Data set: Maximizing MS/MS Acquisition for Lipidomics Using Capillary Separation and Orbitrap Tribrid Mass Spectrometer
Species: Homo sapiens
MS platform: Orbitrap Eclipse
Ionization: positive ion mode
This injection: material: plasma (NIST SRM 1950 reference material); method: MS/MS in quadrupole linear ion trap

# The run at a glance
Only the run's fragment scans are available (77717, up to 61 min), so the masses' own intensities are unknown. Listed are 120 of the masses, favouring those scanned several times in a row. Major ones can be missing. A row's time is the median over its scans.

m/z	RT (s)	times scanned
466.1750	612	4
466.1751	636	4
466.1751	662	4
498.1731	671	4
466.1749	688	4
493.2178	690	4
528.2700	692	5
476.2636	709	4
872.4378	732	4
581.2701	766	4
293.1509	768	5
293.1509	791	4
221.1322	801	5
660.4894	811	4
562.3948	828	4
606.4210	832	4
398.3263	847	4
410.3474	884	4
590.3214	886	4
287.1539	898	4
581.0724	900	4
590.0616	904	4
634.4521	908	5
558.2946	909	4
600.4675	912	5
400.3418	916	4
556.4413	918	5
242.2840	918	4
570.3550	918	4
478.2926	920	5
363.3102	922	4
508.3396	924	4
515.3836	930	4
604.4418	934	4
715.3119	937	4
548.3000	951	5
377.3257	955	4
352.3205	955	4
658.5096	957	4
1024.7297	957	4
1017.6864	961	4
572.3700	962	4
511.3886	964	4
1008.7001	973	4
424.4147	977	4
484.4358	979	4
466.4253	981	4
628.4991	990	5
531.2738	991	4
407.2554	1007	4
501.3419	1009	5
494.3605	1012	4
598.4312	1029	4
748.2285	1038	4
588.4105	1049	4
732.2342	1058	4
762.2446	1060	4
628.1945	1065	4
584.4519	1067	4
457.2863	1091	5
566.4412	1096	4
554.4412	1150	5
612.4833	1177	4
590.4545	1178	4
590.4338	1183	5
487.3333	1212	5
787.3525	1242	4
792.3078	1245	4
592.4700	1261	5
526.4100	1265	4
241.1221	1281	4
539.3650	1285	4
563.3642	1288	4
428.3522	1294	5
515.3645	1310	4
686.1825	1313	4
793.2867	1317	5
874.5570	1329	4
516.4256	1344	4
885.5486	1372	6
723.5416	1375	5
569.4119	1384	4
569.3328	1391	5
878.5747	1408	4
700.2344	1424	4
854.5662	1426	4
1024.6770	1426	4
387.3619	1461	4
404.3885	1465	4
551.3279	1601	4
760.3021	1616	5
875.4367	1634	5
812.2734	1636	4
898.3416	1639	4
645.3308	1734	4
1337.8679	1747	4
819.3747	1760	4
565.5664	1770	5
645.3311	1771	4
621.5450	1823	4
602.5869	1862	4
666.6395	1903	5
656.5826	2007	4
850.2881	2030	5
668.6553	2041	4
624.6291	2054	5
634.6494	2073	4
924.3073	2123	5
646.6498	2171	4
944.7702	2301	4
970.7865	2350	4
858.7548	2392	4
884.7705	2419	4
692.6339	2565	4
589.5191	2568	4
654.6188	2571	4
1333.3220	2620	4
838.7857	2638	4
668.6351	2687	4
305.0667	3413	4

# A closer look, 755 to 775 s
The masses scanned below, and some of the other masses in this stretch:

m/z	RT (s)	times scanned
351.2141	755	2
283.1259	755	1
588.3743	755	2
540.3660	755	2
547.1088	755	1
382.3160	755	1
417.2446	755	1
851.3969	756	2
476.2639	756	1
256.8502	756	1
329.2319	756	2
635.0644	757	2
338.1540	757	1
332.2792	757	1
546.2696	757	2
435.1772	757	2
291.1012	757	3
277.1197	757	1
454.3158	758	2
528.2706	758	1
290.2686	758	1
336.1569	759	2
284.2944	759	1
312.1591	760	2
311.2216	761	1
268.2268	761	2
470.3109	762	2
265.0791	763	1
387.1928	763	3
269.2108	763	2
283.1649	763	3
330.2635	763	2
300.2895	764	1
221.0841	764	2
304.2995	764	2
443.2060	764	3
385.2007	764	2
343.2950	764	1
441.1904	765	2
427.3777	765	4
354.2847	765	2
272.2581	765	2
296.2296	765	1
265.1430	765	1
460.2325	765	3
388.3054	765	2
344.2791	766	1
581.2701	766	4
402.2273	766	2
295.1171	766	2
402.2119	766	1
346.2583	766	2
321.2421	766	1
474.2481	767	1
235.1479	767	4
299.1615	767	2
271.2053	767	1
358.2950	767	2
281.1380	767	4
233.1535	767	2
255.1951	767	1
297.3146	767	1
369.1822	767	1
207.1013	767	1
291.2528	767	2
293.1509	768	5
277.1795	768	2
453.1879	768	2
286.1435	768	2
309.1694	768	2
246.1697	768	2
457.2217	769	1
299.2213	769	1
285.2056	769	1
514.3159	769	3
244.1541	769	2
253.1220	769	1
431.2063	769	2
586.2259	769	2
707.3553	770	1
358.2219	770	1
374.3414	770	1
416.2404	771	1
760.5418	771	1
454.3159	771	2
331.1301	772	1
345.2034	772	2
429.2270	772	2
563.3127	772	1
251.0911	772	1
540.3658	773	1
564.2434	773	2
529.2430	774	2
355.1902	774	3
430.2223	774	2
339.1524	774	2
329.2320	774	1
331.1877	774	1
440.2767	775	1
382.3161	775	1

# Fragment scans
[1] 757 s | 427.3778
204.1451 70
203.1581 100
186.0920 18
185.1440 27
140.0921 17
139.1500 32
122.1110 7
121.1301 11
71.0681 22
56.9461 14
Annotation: Composition C26H51O4+; not identified further. This scan alone may not settle the call. Some main peaks are unassigned, so the spectrum may be mixed.

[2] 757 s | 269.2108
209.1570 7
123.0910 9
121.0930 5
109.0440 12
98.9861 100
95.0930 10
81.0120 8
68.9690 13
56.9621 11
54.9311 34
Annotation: Composition C16H29O3+; not identified further. This scan alone may not settle the call. Some main peaks are unassigned, so the spectrum may be mixed.

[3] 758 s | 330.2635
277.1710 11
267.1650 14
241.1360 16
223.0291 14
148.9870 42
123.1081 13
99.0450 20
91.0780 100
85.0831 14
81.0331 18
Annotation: Ion formula probably C18H36NO4+. Some main peaks are unassigned, so the spectrum may be mixed.

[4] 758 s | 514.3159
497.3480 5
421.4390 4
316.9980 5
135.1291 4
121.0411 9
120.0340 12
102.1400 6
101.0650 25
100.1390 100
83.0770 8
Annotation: Ion formula probably C30H44NO6+. This scan alone may not settle the call. Some main peaks are unassigned, so the spectrum may be mixed.

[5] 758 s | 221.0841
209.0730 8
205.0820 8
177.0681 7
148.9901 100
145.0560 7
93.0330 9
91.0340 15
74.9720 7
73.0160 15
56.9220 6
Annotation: Tentative formulas, best first: C9H17O4S+, score 0.12. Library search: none.

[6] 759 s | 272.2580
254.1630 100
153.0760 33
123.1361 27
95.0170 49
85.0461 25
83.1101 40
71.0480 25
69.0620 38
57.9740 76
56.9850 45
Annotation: Ion formula probably C16H34NO2+. Some main peaks are unassigned, so the spectrum may be mixed.

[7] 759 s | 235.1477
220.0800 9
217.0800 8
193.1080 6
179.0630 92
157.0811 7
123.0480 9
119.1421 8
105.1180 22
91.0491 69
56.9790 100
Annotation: Ion formula probably C18H19+. This scan alone may not settle the call. Some main peaks are unassigned, so the spectrum may be mixed.

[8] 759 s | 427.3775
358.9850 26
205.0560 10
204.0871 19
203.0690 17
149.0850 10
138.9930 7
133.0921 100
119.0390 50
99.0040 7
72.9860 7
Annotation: Ion formula probably C26H51O4+. This scan alone may not settle the call. Some main peaks are unassigned, so the spectrum may be mixed.

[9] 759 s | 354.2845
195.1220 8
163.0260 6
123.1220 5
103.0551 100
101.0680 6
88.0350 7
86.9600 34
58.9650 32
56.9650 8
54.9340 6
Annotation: Ion formula probably C17H40NO6+. This scan alone may not settle the call.

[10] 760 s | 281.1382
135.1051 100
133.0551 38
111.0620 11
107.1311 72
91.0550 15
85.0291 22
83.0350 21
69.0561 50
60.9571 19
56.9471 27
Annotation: Composition C15H21O5+; not identified further. This scan alone may not settle the call. Some main peaks are unassigned, so the spectrum may be mixed.

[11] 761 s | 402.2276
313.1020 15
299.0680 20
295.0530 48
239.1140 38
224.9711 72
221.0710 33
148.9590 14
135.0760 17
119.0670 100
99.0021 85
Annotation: Reads as siloxane background ion. This scan alone may not settle the call.

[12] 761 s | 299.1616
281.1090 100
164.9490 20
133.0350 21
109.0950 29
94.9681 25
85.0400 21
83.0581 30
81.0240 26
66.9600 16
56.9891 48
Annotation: Ion formula probably C17H24NaO3+. Another ion of the same compound would help confirm this.

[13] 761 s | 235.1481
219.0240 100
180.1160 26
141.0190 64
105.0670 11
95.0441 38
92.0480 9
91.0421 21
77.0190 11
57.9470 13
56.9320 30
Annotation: Ion formula probably C18H19+. This scan alone may not settle the call. Some main peaks are unassigned, so the spectrum may be mixed.

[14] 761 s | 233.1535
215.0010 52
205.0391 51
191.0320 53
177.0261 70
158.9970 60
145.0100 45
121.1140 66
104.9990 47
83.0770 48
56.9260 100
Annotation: Ion formula probably C15H21O2+. Some main peaks are unassigned, so the spectrum may be mixed.

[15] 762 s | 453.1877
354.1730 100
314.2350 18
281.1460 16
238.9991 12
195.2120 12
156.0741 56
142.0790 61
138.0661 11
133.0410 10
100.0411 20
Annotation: Ion formula probably C24H30NaO7+. Another ion of the same compound would help confirm this. Some main peaks are unassigned, so the spectrum may be mixed.

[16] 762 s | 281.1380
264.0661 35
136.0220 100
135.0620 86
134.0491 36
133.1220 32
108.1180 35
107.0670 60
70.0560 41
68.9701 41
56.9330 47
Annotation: Composition C15H21O5+; not identified further. This scan alone may not settle the call. Some main peaks are unassigned, so the spectrum may be mixed.

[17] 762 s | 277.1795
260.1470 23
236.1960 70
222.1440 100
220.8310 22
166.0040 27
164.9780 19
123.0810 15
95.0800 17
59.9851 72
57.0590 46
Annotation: Ion formula probably C17H25O3+. Another ion of the same compound would help confirm this. Some main peaks are unassigned, so the spectrum may be mixed.

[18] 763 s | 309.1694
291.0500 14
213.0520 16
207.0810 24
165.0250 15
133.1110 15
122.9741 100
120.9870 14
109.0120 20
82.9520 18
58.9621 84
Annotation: Formula: undetermined. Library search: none.

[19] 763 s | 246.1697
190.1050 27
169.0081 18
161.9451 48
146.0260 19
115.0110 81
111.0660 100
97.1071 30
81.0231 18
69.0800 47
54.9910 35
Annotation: Ion formula probably C12H24NO4+. Some main peaks are unassigned, so the spectrum may be mixed.

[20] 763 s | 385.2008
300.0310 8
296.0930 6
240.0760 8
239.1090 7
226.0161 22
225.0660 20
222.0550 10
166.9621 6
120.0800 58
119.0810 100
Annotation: Formula: undetermined. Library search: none.

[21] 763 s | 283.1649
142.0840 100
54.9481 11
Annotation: Ion formula probably C14H23N2O4+. This scan alone may not settle the call. Some main peaks are unassigned, so the spectrum may be mixed.

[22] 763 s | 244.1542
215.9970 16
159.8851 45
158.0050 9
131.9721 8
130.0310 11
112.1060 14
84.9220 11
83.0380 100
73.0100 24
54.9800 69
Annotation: Ion formula probably C12H22NO4+. Some main peaks are unassigned, so the spectrum may be mixed.

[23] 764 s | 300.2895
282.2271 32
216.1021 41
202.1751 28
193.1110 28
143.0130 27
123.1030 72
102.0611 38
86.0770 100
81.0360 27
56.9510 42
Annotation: Ion formula probably C18H38NO2+.

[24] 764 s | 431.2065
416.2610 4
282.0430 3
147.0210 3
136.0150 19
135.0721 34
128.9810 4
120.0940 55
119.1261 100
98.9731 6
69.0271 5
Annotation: Ion formula probably C24H31O7+. This scan alone may not settle the call. Some main peaks are unassigned, so the spectrum may be mixed.

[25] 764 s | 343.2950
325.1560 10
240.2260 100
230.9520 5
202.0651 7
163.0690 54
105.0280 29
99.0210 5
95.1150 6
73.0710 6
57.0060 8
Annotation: Ion formula probably C19H39N2O3+. Some main peaks are unassigned, so the spectrum may be mixed.

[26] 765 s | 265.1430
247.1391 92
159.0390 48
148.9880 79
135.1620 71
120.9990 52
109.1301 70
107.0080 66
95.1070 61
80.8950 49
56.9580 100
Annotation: Formula: undetermined. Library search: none.

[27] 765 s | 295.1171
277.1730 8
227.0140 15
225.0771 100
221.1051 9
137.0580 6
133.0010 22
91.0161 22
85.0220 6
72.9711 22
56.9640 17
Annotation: Reads as siloxane background ion. This scan alone may not settle the call.

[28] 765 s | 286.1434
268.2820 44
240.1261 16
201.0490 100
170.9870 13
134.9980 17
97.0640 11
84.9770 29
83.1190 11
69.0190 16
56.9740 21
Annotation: Ion formula probably C17H20NO3+. Some main peaks are unassigned, so the spectrum may be mixed.

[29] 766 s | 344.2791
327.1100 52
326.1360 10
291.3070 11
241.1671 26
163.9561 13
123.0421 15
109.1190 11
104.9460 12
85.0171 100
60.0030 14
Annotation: Ion formula probably C19H38NO4+.

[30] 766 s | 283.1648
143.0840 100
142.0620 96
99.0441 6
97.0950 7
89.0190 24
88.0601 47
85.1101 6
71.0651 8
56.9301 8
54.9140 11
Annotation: Ion formula probably C14H23N2O4+. This scan alone may not settle the call.

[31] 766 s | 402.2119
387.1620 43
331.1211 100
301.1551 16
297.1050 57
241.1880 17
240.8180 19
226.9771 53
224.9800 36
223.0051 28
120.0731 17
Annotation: Reads as siloxane background ion. This scan alone may not settle the call.

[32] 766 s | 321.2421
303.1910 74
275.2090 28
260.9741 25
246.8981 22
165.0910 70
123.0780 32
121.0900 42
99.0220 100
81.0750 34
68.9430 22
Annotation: Ion formula probably C20H33O3+.

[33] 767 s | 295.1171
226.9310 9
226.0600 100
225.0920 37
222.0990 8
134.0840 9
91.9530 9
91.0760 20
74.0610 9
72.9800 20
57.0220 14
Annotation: Reads as siloxane background ion. This scan alone may not settle the call.

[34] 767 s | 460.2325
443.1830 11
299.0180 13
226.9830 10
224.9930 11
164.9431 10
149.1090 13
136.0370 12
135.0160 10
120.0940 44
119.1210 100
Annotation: Ion formula probably C25H34NO7+. This scan alone may not settle the call. Some main peaks are unassigned, so the spectrum may be mixed.

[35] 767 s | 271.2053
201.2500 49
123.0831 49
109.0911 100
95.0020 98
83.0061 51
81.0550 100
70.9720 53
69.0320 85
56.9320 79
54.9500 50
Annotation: Formula: undetermined. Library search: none.

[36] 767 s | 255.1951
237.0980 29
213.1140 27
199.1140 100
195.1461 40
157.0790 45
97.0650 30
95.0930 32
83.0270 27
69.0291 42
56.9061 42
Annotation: Formula: undetermined. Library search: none.

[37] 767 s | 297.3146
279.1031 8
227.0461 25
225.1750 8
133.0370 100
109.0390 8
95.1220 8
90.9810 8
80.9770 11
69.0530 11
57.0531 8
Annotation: Formula: undetermined. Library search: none.

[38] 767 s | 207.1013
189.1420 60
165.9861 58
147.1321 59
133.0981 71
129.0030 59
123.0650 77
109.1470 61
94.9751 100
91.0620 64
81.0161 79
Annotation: Formula: undetermined. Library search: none.

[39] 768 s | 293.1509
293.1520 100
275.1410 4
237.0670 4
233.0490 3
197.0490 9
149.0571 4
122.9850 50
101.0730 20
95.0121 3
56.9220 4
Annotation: Formula: undetermined. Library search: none.

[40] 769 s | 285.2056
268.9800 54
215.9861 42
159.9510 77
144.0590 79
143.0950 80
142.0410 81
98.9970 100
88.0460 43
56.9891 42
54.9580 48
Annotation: Formula: undetermined. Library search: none.

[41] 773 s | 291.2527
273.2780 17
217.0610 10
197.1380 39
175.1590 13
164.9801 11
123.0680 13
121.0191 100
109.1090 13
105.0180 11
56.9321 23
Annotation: Formula: undetermined. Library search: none.

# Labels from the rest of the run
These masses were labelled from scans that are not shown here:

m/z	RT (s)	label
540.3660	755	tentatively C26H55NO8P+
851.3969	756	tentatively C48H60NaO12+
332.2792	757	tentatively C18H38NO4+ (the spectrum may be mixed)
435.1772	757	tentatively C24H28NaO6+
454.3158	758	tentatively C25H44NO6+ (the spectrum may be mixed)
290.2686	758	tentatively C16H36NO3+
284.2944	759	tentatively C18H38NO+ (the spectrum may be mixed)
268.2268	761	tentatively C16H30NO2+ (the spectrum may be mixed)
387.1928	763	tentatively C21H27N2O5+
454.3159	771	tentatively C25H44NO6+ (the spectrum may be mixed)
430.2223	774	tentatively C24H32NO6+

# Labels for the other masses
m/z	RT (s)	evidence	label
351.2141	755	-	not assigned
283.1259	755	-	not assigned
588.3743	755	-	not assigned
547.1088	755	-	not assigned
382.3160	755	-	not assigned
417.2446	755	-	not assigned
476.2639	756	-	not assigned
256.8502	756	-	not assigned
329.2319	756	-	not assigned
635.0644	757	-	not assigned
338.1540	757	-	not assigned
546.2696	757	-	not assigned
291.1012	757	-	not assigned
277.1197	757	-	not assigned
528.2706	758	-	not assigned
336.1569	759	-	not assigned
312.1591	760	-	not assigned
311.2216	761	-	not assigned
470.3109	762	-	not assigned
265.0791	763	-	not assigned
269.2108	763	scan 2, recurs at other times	probably C16H29O3+ (the spectrum may be mixed) (perhaps background, or a peak's tail)
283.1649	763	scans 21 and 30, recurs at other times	tentatively C14H23N2O4+ (the spectrum may be mixed) (perhaps background, or a peak's tail)
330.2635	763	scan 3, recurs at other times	tentatively C18H36NO4+ (the spectrum may be mixed) (perhaps background, or a peak's tail)
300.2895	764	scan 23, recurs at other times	tentatively C18H38NO2+ (perhaps background, or a peak's tail)
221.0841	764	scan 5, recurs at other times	not assigned (perhaps background, or a peak's tail)
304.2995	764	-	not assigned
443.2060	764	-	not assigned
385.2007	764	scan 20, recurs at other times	not assigned (perhaps background, or a peak's tail)
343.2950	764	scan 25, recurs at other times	tentatively C19H39N2O3+ (the spectrum may be mixed) (perhaps background, or a peak's tail)
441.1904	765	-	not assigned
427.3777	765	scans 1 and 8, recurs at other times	probably C26H51O4+ (the spectrum may be mixed) (perhaps background, or a peak's tail)
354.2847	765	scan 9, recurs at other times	tentatively C17H40NO6+ (perhaps background, or a peak's tail)
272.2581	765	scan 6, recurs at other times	tentatively C16H34NO2+ (the spectrum may be mixed) (perhaps background, or a peak's tail)
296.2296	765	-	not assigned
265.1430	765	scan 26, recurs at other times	not assigned (perhaps background, or a peak's tail)
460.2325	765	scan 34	tentatively C25H34NO7+ (the spectrum may be mixed)
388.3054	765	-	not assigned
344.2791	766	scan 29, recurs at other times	tentatively C19H38NO4+ (perhaps background, or a peak's tail)
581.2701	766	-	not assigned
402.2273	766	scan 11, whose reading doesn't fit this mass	not assigned
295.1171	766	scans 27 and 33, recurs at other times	probably a siloxane background ion (perhaps background, or a peak's tail)
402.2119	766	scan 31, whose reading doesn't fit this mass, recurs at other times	not assigned (perhaps background, or a peak's tail)
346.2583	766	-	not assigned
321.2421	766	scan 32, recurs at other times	tentatively C20H33O3+ (perhaps background, or a peak's tail)
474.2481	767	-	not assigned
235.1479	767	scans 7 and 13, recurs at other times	tentatively C18H19+ (the spectrum may be mixed) (perhaps background, or a peak's tail)
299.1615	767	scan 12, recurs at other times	tentatively C17H24NaO3+ (perhaps background, or a peak's tail)
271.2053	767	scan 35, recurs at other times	not assigned (perhaps background, or a peak's tail)
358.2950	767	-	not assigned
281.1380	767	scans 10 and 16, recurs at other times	probably C15H21O5+ (the spectrum may be mixed) (perhaps background, or a peak's tail)
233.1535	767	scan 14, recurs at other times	tentatively C15H21O2+ (the spectrum may be mixed) (perhaps background, or a peak's tail)
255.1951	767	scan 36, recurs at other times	not assigned (perhaps background, or a peak's tail)
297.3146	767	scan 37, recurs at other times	not assigned (perhaps background, or a peak's tail)
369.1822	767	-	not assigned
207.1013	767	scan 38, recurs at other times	not assigned (perhaps background, or a peak's tail)
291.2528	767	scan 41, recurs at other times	not assigned (perhaps background, or a peak's tail)
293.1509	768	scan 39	not assigned
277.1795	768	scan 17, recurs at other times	tentatively C17H25O3+ (the spectrum may be mixed) (perhaps background, or a peak's tail)
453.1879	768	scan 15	tentatively C24H30NaO7+ (the spectrum may be mixed)
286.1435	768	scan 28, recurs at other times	tentatively C17H20NO3+ (the spectrum may be mixed) (perhaps background, or a peak's tail)
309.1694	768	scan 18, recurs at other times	not assigned (perhaps background, or a peak's tail)
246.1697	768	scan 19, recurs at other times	tentatively C12H24NO4+ (the spectrum may be mixed) (perhaps background, or a peak's tail)
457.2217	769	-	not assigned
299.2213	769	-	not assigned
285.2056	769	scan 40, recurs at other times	not assigned (perhaps background, or a peak's tail)
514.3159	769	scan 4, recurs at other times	tentatively C30H44NO6+ (the spectrum may be mixed) (perhaps background, or a peak's tail)
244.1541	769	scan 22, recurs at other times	tentatively C12H22NO4+ (the spectrum may be mixed) (perhaps background, or a peak's tail)
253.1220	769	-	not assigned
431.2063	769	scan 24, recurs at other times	tentatively C24H31O7+ (the spectrum may be mixed) (perhaps background, or a peak's tail)
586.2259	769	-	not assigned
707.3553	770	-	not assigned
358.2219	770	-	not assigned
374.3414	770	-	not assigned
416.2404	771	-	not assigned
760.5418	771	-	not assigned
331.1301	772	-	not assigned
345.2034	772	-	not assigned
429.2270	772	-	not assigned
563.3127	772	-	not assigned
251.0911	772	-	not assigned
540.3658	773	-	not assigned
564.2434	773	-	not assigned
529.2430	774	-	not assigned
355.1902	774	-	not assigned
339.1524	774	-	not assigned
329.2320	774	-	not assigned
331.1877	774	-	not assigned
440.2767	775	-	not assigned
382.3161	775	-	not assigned